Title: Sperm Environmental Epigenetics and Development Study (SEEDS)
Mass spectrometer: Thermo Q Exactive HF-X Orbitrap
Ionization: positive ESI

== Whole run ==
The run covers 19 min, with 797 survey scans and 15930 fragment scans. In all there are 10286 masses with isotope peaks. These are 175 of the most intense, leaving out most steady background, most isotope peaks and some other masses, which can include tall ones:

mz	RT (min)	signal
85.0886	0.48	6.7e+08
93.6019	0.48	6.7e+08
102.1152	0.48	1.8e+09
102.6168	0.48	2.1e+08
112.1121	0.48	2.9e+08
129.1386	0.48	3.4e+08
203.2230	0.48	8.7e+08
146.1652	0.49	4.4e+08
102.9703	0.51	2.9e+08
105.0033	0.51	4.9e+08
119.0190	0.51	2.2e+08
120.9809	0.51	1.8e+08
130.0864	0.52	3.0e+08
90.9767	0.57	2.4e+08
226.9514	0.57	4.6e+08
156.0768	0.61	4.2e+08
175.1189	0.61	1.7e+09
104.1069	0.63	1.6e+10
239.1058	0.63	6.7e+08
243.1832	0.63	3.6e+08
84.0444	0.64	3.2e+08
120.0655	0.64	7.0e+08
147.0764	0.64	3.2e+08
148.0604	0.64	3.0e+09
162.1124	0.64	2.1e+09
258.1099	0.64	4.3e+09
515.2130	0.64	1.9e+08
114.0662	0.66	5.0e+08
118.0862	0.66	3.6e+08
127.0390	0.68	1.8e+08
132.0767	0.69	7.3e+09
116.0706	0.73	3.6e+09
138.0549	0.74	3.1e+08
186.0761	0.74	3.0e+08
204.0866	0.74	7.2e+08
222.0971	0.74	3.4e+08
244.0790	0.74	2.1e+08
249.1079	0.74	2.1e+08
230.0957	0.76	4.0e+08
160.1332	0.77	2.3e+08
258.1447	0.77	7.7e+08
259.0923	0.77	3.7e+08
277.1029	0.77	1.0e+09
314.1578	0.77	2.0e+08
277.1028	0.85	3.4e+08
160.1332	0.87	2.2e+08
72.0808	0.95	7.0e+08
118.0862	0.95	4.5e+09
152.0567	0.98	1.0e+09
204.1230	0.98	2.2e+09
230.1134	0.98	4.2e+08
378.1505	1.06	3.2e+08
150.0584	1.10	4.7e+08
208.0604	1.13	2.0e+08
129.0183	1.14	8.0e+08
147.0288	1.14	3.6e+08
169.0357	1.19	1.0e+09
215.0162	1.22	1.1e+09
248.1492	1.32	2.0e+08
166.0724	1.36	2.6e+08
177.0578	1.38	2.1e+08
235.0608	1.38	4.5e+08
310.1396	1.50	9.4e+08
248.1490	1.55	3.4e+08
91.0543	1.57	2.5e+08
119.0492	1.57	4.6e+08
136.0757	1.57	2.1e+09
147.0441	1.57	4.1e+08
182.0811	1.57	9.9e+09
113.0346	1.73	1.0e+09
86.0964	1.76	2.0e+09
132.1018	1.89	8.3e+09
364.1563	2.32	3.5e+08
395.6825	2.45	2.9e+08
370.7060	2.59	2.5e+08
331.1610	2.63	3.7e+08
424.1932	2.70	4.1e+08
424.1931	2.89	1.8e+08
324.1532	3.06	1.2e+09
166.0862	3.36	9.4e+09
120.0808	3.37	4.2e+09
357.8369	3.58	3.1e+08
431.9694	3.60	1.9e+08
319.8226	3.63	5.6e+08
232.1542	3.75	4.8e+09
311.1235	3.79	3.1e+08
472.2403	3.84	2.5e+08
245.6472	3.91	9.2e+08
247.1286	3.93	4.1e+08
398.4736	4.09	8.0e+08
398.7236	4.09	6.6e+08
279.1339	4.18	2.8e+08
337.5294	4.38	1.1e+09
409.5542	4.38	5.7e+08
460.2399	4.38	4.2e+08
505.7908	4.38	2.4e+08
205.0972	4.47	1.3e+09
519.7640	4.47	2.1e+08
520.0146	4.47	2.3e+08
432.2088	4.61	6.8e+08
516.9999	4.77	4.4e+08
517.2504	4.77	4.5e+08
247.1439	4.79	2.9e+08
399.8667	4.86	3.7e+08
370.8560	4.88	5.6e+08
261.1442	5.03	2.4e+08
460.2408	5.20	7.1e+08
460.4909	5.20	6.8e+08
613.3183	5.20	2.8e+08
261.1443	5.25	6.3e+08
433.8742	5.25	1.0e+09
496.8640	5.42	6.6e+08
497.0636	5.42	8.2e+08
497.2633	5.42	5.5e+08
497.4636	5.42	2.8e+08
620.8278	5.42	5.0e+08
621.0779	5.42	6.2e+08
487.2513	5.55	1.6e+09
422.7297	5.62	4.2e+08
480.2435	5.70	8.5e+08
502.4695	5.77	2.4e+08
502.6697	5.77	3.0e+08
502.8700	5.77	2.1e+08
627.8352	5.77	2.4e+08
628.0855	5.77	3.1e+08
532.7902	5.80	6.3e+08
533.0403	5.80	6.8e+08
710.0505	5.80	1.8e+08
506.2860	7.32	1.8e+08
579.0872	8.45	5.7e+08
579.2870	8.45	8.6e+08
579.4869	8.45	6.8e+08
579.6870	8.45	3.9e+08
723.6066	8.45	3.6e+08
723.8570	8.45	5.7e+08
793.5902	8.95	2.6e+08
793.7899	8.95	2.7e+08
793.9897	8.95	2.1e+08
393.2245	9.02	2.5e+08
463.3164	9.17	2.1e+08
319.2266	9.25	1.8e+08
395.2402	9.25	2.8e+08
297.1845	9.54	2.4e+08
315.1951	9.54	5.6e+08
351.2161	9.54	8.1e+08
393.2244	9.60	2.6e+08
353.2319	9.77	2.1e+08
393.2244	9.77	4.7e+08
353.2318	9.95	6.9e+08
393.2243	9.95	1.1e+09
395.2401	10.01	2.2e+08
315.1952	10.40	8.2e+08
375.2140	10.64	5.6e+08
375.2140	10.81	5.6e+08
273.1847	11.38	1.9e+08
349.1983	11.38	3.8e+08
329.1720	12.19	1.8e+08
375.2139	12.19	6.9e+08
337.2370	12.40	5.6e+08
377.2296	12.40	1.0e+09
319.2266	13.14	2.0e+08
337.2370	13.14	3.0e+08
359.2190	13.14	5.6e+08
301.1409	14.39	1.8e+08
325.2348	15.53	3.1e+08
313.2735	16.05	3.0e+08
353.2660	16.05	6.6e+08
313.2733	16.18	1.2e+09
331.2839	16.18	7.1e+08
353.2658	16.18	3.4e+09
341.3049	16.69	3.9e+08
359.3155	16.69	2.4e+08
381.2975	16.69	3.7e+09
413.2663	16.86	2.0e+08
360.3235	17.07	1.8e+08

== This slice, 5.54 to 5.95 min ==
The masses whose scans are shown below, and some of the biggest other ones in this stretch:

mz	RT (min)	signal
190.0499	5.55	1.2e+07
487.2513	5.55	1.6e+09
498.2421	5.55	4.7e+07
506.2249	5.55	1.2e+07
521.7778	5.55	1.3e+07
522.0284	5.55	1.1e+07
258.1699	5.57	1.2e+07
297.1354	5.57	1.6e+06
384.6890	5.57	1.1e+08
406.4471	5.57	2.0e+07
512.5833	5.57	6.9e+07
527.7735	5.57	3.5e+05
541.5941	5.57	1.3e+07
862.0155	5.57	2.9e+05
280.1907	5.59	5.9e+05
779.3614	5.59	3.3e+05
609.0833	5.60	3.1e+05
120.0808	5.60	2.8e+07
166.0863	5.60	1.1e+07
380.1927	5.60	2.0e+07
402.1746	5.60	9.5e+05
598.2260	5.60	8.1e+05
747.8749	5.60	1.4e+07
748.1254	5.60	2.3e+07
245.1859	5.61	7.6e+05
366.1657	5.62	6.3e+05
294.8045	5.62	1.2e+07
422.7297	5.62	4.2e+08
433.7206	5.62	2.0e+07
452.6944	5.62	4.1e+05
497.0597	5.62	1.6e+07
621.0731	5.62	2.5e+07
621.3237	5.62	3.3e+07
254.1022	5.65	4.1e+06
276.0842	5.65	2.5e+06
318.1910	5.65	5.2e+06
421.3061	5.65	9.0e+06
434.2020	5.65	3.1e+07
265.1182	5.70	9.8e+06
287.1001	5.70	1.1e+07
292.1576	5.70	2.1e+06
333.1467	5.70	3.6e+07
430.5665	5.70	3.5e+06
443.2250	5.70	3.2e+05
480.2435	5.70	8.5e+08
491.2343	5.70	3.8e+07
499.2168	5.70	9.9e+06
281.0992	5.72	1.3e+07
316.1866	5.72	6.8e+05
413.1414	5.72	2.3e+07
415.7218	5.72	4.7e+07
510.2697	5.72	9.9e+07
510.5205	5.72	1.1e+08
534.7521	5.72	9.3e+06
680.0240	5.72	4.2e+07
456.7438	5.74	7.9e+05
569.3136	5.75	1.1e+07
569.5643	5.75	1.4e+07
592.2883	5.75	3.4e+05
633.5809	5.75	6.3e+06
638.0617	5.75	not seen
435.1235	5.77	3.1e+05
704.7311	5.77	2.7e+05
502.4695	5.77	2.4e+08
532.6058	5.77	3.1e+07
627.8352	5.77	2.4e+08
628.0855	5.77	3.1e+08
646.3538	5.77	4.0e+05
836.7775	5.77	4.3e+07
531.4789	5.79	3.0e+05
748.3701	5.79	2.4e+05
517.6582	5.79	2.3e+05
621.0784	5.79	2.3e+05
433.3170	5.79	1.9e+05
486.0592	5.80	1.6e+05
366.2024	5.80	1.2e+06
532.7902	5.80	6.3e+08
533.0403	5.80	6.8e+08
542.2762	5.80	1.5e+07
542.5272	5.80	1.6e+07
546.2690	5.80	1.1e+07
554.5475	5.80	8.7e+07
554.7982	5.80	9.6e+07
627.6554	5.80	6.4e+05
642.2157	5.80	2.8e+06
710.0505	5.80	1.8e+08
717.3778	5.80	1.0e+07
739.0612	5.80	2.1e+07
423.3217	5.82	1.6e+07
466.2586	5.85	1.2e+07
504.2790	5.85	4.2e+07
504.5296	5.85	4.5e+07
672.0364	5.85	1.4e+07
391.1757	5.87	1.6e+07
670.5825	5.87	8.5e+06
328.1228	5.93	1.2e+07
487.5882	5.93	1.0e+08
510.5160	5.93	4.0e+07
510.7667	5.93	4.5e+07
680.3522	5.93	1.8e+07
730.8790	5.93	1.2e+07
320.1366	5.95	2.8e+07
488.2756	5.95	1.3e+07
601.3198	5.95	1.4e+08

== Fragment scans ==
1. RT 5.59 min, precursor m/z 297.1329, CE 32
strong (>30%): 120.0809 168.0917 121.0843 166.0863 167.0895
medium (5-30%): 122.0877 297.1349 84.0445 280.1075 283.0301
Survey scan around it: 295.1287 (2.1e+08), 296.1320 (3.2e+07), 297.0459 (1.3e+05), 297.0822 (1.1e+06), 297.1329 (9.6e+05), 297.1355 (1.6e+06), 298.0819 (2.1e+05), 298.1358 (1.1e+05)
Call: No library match. No formula scored well. Fragments with one fitting formula: 120.0809 C8H10N+, 84.0445 C4H6NO+. Commonly read as 120.0809 (phenylalanine immonium), 84.0445 (glutamate or glutamine fragment), though other structures fit. The spectrum may be mixed.

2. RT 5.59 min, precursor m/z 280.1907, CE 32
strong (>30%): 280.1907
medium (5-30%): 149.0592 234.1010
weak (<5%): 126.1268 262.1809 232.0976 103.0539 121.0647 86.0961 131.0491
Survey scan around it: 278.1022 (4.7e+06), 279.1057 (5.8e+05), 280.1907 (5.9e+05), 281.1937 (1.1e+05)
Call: Ion formula C16H26NO3+; adduct and structure open.

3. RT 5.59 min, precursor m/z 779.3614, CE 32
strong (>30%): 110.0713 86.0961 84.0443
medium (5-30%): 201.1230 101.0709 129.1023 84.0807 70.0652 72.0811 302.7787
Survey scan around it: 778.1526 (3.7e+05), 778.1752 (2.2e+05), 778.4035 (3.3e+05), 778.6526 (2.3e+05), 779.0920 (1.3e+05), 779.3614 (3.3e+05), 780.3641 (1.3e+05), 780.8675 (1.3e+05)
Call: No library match. No formula scored well. Fragments with one fitting formula: 129.1023 C6H13N2O+, 110.0713 C5H8N3+, 101.0709 C4H9N2O+, 86.0961 C5H12N+, 84.0807 C5H10N+, 84.0443 C4H6NO+, 72.0811 C4H10N+, 70.0652 C4H8N+. Commonly read as 110.0713 (histidine immonium), 86.0961 (leucine or isoleucine immonium), 84.0807 (lysine or pipecolate immonium), though other structures fit. The spectrum may be mixed.

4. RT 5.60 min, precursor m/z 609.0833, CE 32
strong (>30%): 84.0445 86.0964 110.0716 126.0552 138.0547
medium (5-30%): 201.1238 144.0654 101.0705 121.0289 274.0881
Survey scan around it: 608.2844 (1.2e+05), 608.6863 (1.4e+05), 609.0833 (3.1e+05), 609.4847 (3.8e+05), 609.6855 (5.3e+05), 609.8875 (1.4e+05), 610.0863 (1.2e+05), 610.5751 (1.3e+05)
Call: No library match. No formula scored well. Fragments with one fitting formula: 144.0654 C6H10NO3+, 138.0547 C7H8NO2+, 126.0552 C6H8NO2+, 110.0716 C5H8N3+, 101.0705 C4H9N2O+, 86.0964 C5H12N+, 84.0445 C4H6NO+. Commonly read as 110.0716 (histidine immonium), 86.0964 (leucine or isoleucine immonium), 84.0445 (glutamate or glutamine fragment), though other structures fit. The spectrum may be mixed.

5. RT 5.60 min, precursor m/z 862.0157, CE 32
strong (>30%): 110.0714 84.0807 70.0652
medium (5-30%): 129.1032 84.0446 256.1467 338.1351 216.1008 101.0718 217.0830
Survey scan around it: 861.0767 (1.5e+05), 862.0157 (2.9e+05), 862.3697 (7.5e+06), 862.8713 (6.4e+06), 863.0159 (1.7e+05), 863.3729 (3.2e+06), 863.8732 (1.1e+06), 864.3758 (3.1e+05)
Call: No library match. No formula scored well. Fragments with one fitting formula: 110.0714 C5H8N3+, 84.0807 C5H10N+, 84.0446 C4H6NO+, 70.0652 C4H8N+. Commonly read as 110.0714 (histidine immonium), 84.0807 (lysine or pipecolate immonium), 84.0446 (glutamate or glutamine fragment), though other structures fit. The spectrum may be mixed.

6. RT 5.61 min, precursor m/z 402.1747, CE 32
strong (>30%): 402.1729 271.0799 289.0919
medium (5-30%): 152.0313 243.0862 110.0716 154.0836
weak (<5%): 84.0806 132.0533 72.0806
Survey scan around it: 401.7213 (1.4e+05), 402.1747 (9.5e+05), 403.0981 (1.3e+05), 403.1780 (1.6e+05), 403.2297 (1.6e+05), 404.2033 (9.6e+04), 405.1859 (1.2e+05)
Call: C17H25N5NaO5+; most likely C17H25N5O5 as [M+Na]+. No structure assigned. Class: Polypeptides.
Fragment ions:
72.0806 = C4H10N+
84.0806 = C5H10N+
110.0716 = C5H8N3+
132.0533 = C5H7N3Na+
152.0313 = C5H7NNaO3+
154.0836 = C6H13NNaO2+
243.0862 = C10H12N4NaO2+
271.0799 = C11H12N4NaO3+
402.1729 = precursor

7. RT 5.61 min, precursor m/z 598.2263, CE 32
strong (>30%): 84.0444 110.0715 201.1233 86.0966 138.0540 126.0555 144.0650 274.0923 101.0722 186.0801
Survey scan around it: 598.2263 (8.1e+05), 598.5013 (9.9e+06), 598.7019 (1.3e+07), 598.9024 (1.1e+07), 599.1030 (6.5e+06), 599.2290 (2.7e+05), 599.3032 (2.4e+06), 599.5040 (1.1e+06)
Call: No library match. No formula scored well. Fragments with one fitting formula: 144.0650 C6H10NO3+, 126.0555 C6H8NO2+, 110.0715 C5H8N3+, 86.0966 C5H12N+, 84.0444 C4H6NO+. Commonly read as 110.0715 (histidine immonium), 86.0966 (leucine or isoleucine immonium), 84.0444 (glutamate or glutamine fragment), though other structures fit. The spectrum may be mixed.

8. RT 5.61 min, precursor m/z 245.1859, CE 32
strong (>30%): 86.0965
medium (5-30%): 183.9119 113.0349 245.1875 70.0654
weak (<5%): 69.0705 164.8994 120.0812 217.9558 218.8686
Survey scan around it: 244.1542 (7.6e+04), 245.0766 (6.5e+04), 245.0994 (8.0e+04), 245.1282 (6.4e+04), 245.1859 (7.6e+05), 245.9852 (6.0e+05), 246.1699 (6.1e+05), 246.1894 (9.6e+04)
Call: C12H25N2O3+; most likely C12H24N2O3 as [M+H]+. No structure assigned. Class: Carboxylic acids and derivatives. A better scan would help confirm this.
Ranked candidates for C12H24N2O3 [M+H]+:
Leucylleucine, CC(C)CC(N)C(=O)NC(CC(C)C)C(=O)O (0.25)
H-Leu-Ile-OH, CCC(C)C(NC(=O)C(N)CC(C)C)C(=O)O (0.06)
none of these (0.69)
Fragment ions:
69.0705 = C5H9+
70.0654 = C4H8N+
86.0965 = C5H12N+
113.0349 = C4H5N2O2+
120.0812 = C8H10N+
245.1875 = precursor

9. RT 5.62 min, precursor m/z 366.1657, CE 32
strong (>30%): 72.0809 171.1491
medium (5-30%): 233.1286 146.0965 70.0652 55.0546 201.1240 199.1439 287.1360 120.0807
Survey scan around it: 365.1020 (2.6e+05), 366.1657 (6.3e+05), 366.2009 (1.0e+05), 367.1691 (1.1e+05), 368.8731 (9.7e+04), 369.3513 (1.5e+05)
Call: C17H24N3O6+; most likely C17H23N3O6 as [M+H]+. No structure assigned. A better scan would help confirm this.
Fragment ions:
55.0546 = C4H7+
70.0652 = C4H8N+
72.0809 = C4H10N+
120.0807 = C8H10N+
146.0965 = C10H12N+
171.1491 = C9H19N2O+
199.1439 = C10H19N2O2+
201.1240 = C9H17N2O3+
233.1286 = C13H17N2O2+

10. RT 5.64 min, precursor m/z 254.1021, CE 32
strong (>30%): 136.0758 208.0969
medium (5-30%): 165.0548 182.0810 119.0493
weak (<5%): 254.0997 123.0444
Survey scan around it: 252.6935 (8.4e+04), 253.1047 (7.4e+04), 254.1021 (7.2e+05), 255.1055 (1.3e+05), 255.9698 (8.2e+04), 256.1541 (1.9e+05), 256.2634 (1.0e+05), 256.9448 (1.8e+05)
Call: Likely N-Lactoyl-tyrosine (N-Lac-Tyr), CC(O)C(=O)NC(Cc1ccc(O)cc1)C(=O)O (C12H15NO5, [M+H]+). Class: Carboxylic acids and derivatives.
Ranked candidates for C12H15NO5 [M+H]+:
N-Lactoyl-tyrosine (N-Lac-Tyr), CC(O)C(=O)NC(Cc1ccc(O)cc1)C(=O)O (0.90)
none of these (0.10)
Fragment ions:
119.0493 = C8H7O+
136.0758 = C8H10NO+ tyrosine immonium
165.0548 = C9H9O3+ from *C(Cc1ccc(O)cc1)C(=O)O
182.0810 = C9H12NO3+ from *NC(Cc1ccc(O)cc1)C(=O)O
208.0969 = C11H14NO3+ (CH2O2 lost)
254.0997 = precursor

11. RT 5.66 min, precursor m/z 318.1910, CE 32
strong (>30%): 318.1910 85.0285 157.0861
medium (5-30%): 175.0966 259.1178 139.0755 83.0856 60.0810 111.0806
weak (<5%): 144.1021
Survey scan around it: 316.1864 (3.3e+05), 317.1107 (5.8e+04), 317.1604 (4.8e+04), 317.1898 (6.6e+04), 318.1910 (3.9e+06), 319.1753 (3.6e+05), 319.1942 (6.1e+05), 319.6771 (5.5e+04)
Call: A weak lead: CAR 8:1;O2, C15H27NO6, [M+H]+.
Fragment ions:
60.0810 = C3H10N+
83.0856 = C6H11+
85.0285 = C4H5O2+
111.0806 = C7H11O+
139.0755 = C8H11O2+
144.1021 = C7H14NO2+
157.0861 = C8H13O3+
175.0966 = C8H15O4+
259.1178 = C12H19O6+ (C3H9N lost)
318.1910 = precursor

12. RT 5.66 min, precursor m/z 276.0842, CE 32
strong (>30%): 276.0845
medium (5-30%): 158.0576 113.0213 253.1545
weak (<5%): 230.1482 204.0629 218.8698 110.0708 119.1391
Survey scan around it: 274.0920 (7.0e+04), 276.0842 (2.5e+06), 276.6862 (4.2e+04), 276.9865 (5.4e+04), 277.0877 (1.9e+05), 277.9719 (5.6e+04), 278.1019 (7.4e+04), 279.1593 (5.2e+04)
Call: Elutes with scan 10, and the two masses fit one molecule, C12H15NO5, as [M+H]+ there and [M+Na]+ here. Likely N-Lactoyl-tyrosine (N-Lac-Tyr), CC(O)C(=O)NC(Cc1ccc(O)cc1)C(=O)O (C12H15NO5, [M+Na]+). Class: Carboxylic acids and derivatives. Another ion of the same compound would help confirm this.
Fragment ions:
113.0213 = C3H6NaO3+
158.0576 = C8H9NNaO+
204.0629 = C9H11NNaO3+ (C3H4O2 lost)
276.0845 = precursor

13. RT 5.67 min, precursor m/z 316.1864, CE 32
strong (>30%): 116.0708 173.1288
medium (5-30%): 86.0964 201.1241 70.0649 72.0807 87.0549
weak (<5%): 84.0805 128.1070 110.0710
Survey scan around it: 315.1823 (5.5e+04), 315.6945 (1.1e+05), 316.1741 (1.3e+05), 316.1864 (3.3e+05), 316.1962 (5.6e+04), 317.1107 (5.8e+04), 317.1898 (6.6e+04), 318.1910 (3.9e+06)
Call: C14H26N3O5+; most likely C14H25N3O5 as [M+H]+. No structure assigned. Class: Carboxylic acids and derivatives.
Ranked candidates for C14H25N3O5 [M+H]+:
Ser-Ile-Pro, CCC(C)C(NC(=O)C(N)CO)C(=O)N1CCCC1C(=O)O (0.22)
Ser-Leu-Pro, CC(C)CC(NC(=O)C(N)CO)C(=O)N1CCCC1C(=O)O (0.17)
none of these (0.61)
Fragment ions:
70.0649 = C4H8N+
72.0807 = C4H10N+
84.0805 = C5H10N+
86.0964 = C5H12N+
87.0549 = C3H7N2O+
116.0708 = C5H10NO2+
173.1288 = C8H17N2O2+
201.1241 = C9H17N2O3+

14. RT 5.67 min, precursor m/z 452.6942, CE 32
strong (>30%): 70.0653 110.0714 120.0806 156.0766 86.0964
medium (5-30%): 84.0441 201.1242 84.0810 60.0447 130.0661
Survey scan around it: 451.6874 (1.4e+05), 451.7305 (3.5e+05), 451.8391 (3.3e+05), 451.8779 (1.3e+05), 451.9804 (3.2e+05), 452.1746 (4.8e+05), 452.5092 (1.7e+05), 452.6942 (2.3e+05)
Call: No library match. No formula scored well. Fragments with one fitting formula: 156.0766 C6H10N3O2+, 120.0806 C8H10N+, 110.0714 C5H8N3+, 86.0964 C5H12N+, 84.0810 C5H10N+, 84.0441 C4H6NO+, 70.0653 C4H8N+, 60.0447 C2H6NO+. Commonly read as 120.0806 (phenylalanine immonium), 110.0714 (histidine immonium), 86.0964 (leucine or isoleucine immonium), though other structures fit. The spectrum may be mixed.

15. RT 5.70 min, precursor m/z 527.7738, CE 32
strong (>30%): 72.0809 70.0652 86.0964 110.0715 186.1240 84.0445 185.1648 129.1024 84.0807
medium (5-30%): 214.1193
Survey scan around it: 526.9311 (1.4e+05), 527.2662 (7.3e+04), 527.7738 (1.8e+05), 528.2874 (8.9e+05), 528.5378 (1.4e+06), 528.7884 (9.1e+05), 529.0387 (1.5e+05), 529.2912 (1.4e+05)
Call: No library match. No formula scored well. Fragments with one fitting formula: 129.1024 C6H13N2O+, 110.0715 C5H8N3+, 86.0964 C5H12N+, 84.0807 C5H10N+, 84.0445 C4H6NO+, 72.0809 C4H10N+, 70.0652 C4H8N+. Commonly read as 110.0715 (histidine immonium), 86.0964 (leucine or isoleucine immonium), 84.0807 (lysine or pipecolate immonium), though other structures fit. The spectrum may be mixed.

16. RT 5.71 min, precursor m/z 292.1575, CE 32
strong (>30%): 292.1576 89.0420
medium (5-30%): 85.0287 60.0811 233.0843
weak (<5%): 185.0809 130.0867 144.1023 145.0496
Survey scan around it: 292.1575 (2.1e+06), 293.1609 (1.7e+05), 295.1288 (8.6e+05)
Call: Best ion formula, uncertain: C13H26NO4S+. A better scan would help confirm this.
Fragment ions:
60.0811 = C3H10N+
85.0287 = C4H5O2+
89.0420 = C4H9S+
130.0867 = C6H12NO2+
185.0809 = C9H13O4+
233.0843 = C10H17O4S+ (C3H9N lost)
292.1576 = precursor

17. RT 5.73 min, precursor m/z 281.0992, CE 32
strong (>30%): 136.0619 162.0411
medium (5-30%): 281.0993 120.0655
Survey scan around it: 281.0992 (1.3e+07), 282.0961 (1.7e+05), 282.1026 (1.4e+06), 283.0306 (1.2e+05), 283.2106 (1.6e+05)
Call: [M+H]+ of C10H12N6O4; best candidate, uncertain: 3-hydroxy-2-(7H-purin-6-ylcarbamoylamino)butanoic acid, CC(O)C(NC(=O)Nc1ncnc2nc[nH]c12)C(=O)O.
Ranked candidates for C10H12N6O4 [M+H]+:
3-hydroxy-2-(7H-purin-6-ylcarbamoylamino)butanoic acid, CC(O)C(NC(=O)Nc1ncnc2nc[nH]c12)C(=O)O (0.66)
none of these (0.34)
Fragment ions:
120.0655 = C4H10NO3+
136.0619 = C5H6N5+
162.0411 = C6H4N5O+
281.0993 = precursor

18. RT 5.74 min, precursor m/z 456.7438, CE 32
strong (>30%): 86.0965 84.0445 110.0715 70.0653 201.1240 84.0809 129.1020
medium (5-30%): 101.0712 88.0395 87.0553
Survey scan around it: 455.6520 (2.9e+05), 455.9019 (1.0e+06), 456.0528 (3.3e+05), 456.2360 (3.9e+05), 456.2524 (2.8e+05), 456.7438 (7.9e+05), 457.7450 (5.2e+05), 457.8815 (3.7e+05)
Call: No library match. No formula scored well. Fragments with one fitting formula: 129.1020 C6H13N2O+, 110.0715 C5H8N3+, 101.0712 C4H9N2O+, 88.0395 C3H6NO2+, 87.0553 C3H7N2O+, 86.0965 C5H12N+, 84.0809 C5H10N+, 84.0445 C4H6NO+, 70.0653 C4H8N+. Commonly read as 110.0715 (histidine immonium), 86.0965 (leucine or isoleucine immonium), 84.0809 (lysine or pipecolate immonium), though other structures fit. The spectrum may be mixed.

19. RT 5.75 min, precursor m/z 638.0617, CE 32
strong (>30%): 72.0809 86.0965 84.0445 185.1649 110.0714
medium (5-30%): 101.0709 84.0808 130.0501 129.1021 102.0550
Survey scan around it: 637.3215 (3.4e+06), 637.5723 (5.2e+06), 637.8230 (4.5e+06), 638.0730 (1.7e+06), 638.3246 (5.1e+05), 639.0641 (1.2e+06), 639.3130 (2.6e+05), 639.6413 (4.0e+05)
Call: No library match. No formula scored well. Fragments with one fitting formula: 130.0501 C5H8NO3+, 129.1021 C6H13N2O+, 110.0714 C5H8N3+, 102.0550 C4H8NO2+, 101.0709 C4H9N2O+, 86.0965 C5H12N+, 84.0808 C5H10N+, 84.0445 C4H6NO+, 72.0809 C4H10N+. Commonly read as 110.0714 (histidine immonium), 86.0965 (leucine or isoleucine immonium), 84.0808 (lysine or pipecolate immonium), though other structures fit.

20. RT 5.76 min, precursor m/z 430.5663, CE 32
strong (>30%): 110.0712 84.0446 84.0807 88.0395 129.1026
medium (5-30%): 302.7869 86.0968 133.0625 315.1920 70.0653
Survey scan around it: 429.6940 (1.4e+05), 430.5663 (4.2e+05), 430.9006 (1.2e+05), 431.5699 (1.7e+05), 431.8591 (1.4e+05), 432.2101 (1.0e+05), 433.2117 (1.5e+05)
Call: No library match. No formula scored well. Fragments with one fitting formula: 129.1026 C6H13N2O+, 110.0712 C5H8N3+, 88.0395 C3H6NO2+, 86.0968 C5H12N+, 84.0807 C5H10N+, 84.0446 C4H6NO+, 70.0653 C4H8N+. Commonly read as 110.0712 (histidine immonium), 86.0968 (leucine or isoleucine immonium), 84.0807 (lysine or pipecolate immonium), though other structures fit.

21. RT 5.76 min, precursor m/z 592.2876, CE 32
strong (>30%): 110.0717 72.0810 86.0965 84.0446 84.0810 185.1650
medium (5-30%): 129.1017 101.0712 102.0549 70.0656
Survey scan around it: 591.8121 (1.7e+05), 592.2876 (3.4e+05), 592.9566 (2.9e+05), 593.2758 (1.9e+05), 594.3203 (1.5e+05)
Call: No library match. No formula scored well. Fragments with one fitting formula: 110.0717 C5H8N3+, 102.0549 C4H8NO2+, 101.0712 C4H9N2O+, 86.0965 C5H12N+, 84.0810 C5H10N+, 84.0446 C4H6NO+, 72.0810 C4H10N+, 70.0656 C4H8N+. Commonly read as 110.0717 (histidine immonium), 86.0965 (leucine or isoleucine immonium), 84.0810 (lysine or pipecolate immonium), though other structures fit. The spectrum may be mixed.

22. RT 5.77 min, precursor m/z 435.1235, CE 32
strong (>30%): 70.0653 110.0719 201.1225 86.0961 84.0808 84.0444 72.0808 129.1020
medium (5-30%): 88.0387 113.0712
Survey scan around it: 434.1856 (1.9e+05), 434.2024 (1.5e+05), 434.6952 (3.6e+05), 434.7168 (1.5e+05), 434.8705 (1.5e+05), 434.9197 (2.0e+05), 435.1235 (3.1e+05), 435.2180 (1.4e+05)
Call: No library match. No formula scored well. Fragments with one fitting formula: 129.1020 C6H13N2O+, 113.0712 C5H9N2O+, 86.0961 C5H12N+, 84.0808 C5H10N+, 84.0444 C4H6NO+, 72.0808 C4H10N+, 70.0653 C4H8N+. Commonly read as 86.0961 (leucine or isoleucine immonium), 84.0808 (lysine or pipecolate immonium), 84.0444 (glutamate or glutamine fragment), though other structures fit. The spectrum may be mixed.

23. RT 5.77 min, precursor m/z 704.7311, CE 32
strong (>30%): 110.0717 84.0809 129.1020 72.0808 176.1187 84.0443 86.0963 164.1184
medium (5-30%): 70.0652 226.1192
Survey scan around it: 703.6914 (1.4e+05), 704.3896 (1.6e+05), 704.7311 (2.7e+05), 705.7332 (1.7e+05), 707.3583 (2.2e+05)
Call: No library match. No formula scored well. Fragments with one fitting formula: 164.1184 C9H14N3+, 129.1020 C6H13N2O+, 110.0717 C5H8N3+, 86.0963 C5H12N+, 84.0809 C5H10N+, 84.0443 C4H6NO+, 72.0808 C4H10N+, 70.0652 C4H8N+. Commonly read as 110.0717 (histidine immonium), 86.0963 (leucine or isoleucine immonium), 84.0809 (lysine or pipecolate immonium), though other structures fit.

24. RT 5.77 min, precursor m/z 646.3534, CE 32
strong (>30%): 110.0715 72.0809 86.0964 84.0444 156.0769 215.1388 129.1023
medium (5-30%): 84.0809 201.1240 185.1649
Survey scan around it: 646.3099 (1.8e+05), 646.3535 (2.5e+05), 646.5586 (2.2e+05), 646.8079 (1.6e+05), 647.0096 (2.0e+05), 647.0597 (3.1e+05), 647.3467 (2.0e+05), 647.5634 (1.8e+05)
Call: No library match. Tentative formulas, best first: C30H52N3O12+, score 0.13. Fragments with one fitting formula: 156.0769 C6H10N3O2+, 129.1023 C6H13N2O+, 110.0715 C5H8N3+, 86.0964 C5H12N+, 84.0809 C5H10N+, 84.0444 C4H6NO+, 72.0809 C4H10N+. Commonly read as 110.0715 (histidine immonium), 86.0964 (leucine or isoleucine immonium), 84.0809 (lysine or pipecolate immonium), though other structures fit. The spectrum may be mixed.

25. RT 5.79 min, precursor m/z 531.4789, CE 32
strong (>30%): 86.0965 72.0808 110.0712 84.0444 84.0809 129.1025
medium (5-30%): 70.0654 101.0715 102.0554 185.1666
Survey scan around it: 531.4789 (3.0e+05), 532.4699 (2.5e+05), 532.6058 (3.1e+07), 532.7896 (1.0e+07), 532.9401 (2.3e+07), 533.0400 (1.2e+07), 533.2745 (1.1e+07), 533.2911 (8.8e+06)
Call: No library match. No formula scored well. Fragments with one fitting formula: 129.1025 C6H13N2O+, 110.0712 C5H8N3+, 102.0554 C4H8NO2+, 101.0715 C4H9N2O+, 86.0965 C5H12N+, 84.0809 C5H10N+, 84.0444 C4H6NO+, 72.0808 C4H10N+, 70.0654 C4H8N+. Commonly read as 110.0712 (histidine immonium), 86.0965 (leucine or isoleucine immonium), 84.0809 (lysine or pipecolate immonium), though other structures fit.

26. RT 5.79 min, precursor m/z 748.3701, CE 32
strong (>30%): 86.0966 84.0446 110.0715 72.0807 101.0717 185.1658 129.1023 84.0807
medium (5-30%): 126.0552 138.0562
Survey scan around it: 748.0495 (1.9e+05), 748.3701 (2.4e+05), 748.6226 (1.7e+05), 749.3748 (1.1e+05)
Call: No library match. No formula scored well. Fragments with one fitting formula: 129.1023 C6H13N2O+, 126.0552 C6H8NO2+, 110.0715 C5H8N3+, 86.0966 C5H12N+, 84.0807 C5H10N+, 84.0446 C4H6NO+, 72.0807 C4H10N+. Commonly read as 110.0715 (histidine immonium), 86.0966 (leucine or isoleucine immonium), 84.0807 (lysine or pipecolate immonium), though other structures fit. The spectrum may be mixed.

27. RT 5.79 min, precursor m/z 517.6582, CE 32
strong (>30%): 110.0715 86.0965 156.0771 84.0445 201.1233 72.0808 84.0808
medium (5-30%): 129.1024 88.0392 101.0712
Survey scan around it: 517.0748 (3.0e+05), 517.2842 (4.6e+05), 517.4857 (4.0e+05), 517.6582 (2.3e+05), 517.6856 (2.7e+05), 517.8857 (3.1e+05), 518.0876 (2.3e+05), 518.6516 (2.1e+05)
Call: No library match. No formula scored well. Fragments with one fitting formula: 156.0771 C6H10N3O2+, 129.1024 C6H13N2O+, 110.0715 C5H8N3+, 101.0712 C4H9N2O+, 88.0392 C3H6NO2+, 86.0965 C5H12N+, 84.0808 C5H10N+, 84.0445 C4H6NO+, 72.0808 C4H10N+. Commonly read as 110.0715 (histidine immonium), 86.0965 (leucine or isoleucine immonium), 84.0808 (lysine or pipecolate immonium), though other structures fit. The spectrum may be mixed.

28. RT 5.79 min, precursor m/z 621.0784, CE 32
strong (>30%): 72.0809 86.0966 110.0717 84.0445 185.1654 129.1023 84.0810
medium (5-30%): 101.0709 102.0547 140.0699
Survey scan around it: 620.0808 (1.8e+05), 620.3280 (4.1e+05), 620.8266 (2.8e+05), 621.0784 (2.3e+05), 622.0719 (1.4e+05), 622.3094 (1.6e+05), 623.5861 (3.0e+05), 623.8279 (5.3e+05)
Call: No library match. No formula scored well. Fragments with one fitting formula: 129.1023 C6H13N2O+, 110.0717 C5H8N3+, 102.0547 C4H8NO2+, 101.0709 C4H9N2O+, 86.0966 C5H12N+, 84.0810 C5H10N+, 84.0445 C4H6NO+, 72.0809 C4H10N+. Commonly read as 110.0717 (histidine immonium), 86.0966 (leucine or isoleucine immonium), 84.0810 (lysine or pipecolate immonium), though other structures fit. The spectrum may be mixed.

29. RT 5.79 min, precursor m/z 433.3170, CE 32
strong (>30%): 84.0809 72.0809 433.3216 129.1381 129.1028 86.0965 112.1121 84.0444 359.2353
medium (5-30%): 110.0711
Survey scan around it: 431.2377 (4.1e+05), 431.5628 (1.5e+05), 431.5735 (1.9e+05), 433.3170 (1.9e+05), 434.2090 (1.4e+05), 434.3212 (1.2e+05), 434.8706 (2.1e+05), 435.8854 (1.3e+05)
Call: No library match. No formula scored well. Fragments with one fitting formula: 129.1028 C6H13N2O+, 112.1121 C7H14N+, 110.0711 C5H8N3+, 86.0965 C5H12N+, 84.0809 C5H10N+, 84.0444 C4H6NO+, 72.0809 C4H10N+. Commonly read as 110.0711 (histidine immonium), 86.0965 (leucine or isoleucine immonium), 84.0809 (lysine or pipecolate immonium), though other structures fit.

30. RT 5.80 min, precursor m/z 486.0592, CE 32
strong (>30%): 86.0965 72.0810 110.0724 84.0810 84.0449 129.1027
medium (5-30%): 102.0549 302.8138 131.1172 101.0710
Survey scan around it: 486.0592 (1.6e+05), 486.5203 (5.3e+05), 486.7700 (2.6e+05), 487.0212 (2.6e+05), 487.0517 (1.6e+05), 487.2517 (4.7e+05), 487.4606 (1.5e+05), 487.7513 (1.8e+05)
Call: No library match. Tentative formulas, best first: C21H21BrN5O2S+, score 0.21. Fragments with one fitting formula: 129.1027 C6H13N2O+, 102.0549 C4H8NO2+, 101.0710 C4H9N2O+, 86.0965 C5H12N+, 84.0810 C5H10N+, 84.0449 C4H6NO+, 72.0810 C4H10N+. Commonly read as 86.0965 (leucine or isoleucine immonium), 84.0810 (lysine or pipecolate immonium), 84.0449 (glutamate or glutamine fragment), though other structures fit. The spectrum may be mixed.

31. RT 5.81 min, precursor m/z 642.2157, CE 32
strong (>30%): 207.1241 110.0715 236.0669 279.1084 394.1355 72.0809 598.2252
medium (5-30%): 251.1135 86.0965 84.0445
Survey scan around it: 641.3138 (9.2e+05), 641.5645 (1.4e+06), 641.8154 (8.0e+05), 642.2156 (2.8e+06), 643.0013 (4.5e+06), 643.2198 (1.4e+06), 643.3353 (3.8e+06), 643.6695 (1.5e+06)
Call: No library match. No formula scored well. Losses from the precursor: CO2 to 598.2252. Fragments with one fitting formula: 110.0715 C5H8N3+, 86.0965 C5H12N+, 84.0445 C4H6NO+, 72.0809 C4H10N+. Commonly read as 110.0715 (histidine immonium), 86.0965 (leucine or isoleucine immonium), 84.0445 (glutamate or glutamine fragment), though other structures fit. The spectrum may be mixed.

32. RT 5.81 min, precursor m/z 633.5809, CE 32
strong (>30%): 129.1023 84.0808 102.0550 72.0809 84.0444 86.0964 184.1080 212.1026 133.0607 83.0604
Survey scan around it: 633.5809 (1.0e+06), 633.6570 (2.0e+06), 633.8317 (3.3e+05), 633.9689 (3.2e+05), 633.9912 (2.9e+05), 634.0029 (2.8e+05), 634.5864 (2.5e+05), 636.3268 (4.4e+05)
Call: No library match. No formula scored well. Fragments with one fitting formula: 129.1023 C6H13N2O+, 102.0550 C4H8NO2+, 86.0964 C5H12N+, 84.0808 C5H10N+, 84.0444 C4H6NO+, 83.0604 C4H7N2+, 72.0809 C4H10N+. Commonly read as 86.0964 (leucine or isoleucine immonium), 84.0808 (lysine or pipecolate immonium), 84.0444 (glutamate or glutamine fragment), though other structures fit. The spectrum may be mixed.

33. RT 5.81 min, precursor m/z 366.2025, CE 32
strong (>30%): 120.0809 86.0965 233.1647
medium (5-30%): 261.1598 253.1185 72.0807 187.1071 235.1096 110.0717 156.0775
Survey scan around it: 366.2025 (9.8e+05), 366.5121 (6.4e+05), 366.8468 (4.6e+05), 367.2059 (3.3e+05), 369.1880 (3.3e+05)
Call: [M+H]+ of C18H27N3O5; a weak lead is Phe-Leu-Ser, CC(C)CC(NC(=O)C(N)Cc1ccccc1)C(=O)NC(CO)C(=O)O or something close to it. The spectrum may be mixed.
Ranked candidates for C18H27N3O5 [M+H]+:
Phe-Ile-Ser, CCC(C)C(NC(=O)C(N)Cc1ccccc1)C(=O)NC(CO)C(=O)O (0.17)
Phe-Leu-Ser, CC(C)CC(NC(=O)C(N)Cc1ccccc1)C(=O)NC(CO)C(=O)O (0.17)
Leu-Phe-Ser, CC(C)CC(N)C(=O)NC(Cc1ccccc1)C(=O)NC(CO)C(=O)O (0.03)
none of these (0.63)
Fragment ions:
72.0807 = C4H10N+
86.0965 = C5H12N+
110.0717 = C5H8N3+
120.0809 = C8H10N+
156.0775 = C6H10N3O2+
187.1071 = C8H15N2O3+
233.1647 = C14H21N2O+
253.1185 = C12H17N2O4+
261.1598 = C15H21N2O2+

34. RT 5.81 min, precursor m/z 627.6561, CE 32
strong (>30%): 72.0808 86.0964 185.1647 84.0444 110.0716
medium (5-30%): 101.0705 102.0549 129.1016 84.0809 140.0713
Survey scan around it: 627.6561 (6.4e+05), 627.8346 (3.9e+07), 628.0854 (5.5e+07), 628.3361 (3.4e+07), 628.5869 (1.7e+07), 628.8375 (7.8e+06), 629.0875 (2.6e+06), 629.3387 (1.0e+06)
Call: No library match. No formula scored well. Fragments with one fitting formula: 140.0713 C7H10NO2+, 110.0716 C5H8N3+, 102.0549 C4H8NO2+, 101.0705 C4H9N2O+, 86.0964 C5H12N+, 84.0809 C5H10N+, 84.0444 C4H6NO+, 72.0808 C4H10N+. Commonly read as 110.0716 (histidine immonium), 86.0964 (leucine or isoleucine immonium), 84.0809 (lysine or pipecolate immonium), though other structures fit. The spectrum may be mixed.

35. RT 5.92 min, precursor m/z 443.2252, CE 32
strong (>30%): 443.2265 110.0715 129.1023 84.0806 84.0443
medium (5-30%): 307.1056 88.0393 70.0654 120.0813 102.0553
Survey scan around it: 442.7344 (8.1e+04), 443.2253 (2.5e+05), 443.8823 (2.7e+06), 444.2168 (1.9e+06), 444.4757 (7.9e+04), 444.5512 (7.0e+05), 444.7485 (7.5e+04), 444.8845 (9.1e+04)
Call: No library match. Tentative formulas, best first: C18H31N6O7+, score 0.35. Fragments with one fitting formula: 129.1023 C6H13N2O+, 120.0813 C8H10N+, 110.0715 C5H8N3+, 102.0553 C4H8NO2+, 88.0393 C3H6NO2+, 84.0806 C5H10N+, 84.0443 C4H6NO+, 70.0654 C4H8N+. Commonly read as 120.0813 (phenylalanine immonium), 110.0715 (histidine immonium), 84.0806 (lysine or pipecolate immonium), though other structures fit. The spectrum may be mixed.

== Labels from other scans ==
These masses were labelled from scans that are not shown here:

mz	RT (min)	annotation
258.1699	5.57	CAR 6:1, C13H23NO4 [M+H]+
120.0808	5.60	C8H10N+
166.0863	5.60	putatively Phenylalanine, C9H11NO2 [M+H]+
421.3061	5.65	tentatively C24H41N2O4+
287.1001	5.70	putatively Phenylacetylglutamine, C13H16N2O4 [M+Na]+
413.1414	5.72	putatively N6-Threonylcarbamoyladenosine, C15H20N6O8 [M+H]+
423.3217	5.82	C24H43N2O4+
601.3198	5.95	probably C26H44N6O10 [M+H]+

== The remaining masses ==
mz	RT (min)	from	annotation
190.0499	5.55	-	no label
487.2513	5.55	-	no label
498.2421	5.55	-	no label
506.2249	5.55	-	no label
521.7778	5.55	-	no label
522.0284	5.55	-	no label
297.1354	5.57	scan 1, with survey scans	probably an isotope peak of 295.1287
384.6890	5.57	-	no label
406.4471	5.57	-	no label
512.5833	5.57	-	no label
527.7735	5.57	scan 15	no label
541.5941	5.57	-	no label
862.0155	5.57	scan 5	no label
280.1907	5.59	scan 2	probably C16H26NO3+
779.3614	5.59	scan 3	no label
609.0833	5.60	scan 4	no label
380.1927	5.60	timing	probably [M+H]+ of the molecule that gives 402.1746 (C17H25N5O5)
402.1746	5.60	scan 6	probably C17H25N5O5 [M+Na]+
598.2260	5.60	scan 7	no label
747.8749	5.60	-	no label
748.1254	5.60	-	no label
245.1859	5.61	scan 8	probably C12H24N2O3 [M+H]+
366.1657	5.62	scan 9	probably C17H23N3O6 [M+H]+
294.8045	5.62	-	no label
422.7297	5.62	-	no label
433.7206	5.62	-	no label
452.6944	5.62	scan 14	no label
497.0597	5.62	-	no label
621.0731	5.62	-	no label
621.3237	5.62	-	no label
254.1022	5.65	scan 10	likely N-Lactoyl-tyrosine (N-Lac-Tyr), C12H15NO5 [M+H]+
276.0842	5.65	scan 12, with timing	probably [M+Na]+ of the molecule that gives 254.1022 (likely N-Lactoyl-tyrosine (N-Lac-Tyr))
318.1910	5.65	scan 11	tentatively CAR 8:1;O2, C15H27NO6 [M+H]+
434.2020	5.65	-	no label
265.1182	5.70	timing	probably [M+H]+ of the molecule that gives 287.1001 (putatively Phenylacetylglutamine)
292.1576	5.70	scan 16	tentatively C13H26NO4S+
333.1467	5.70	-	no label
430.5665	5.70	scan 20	no label
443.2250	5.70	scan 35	no label
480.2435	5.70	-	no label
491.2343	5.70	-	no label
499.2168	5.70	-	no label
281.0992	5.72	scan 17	tentatively 3-hydroxy-2-(7H-purin-6-ylcarbamoylamino)butanoic acid, C10H12N6O4 [M+H]+
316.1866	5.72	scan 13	probably C14H25N3O5 [M+H]+
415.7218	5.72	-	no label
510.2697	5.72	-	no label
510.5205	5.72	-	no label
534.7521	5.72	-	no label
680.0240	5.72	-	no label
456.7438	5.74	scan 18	no label
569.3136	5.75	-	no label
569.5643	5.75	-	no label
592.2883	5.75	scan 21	no label
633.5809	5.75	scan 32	no label
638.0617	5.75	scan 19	no label
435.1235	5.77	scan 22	no label
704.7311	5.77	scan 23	no label
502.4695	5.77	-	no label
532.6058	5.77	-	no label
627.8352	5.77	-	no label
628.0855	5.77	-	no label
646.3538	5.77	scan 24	no label
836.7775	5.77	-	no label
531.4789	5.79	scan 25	no label
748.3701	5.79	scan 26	no label
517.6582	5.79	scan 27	no label
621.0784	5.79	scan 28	no label
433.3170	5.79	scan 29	no label
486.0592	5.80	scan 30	no label
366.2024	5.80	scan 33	tentatively Phe-Leu-Ser or an isomer, C18H27N3O5 [M+H]+ (the spectrum may be mixed)
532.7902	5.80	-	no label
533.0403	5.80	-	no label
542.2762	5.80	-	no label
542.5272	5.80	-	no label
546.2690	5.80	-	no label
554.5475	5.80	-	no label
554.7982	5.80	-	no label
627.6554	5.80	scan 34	no label
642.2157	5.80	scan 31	no label
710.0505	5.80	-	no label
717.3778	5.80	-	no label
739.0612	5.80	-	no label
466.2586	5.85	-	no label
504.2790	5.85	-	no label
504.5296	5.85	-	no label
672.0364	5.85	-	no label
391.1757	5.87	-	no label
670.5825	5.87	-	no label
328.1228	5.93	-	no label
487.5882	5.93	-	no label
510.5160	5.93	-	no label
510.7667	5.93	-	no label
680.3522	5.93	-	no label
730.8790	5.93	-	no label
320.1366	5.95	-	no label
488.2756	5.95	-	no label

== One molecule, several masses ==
- At 5.60 min, 2 masses probably come from one molecule, C17H25N5O5: 402.1746 [M+Na]+ and 380.1927 [M+H]+.
- At 5.65 min, 2 masses probably come from one molecule, likely N-Lactoyl-tyrosine (N-Lac-Tyr) (C12H15NO5): 254.1022 [M+H]+ and 276.0842 [M+Na]+.
- At 5.70 min, 2 masses probably come from one molecule, putatively Phenylacetylglutamine (C13H16N2O4): 287.1001 [M+Na]+ and 265.1182 [M+H]+.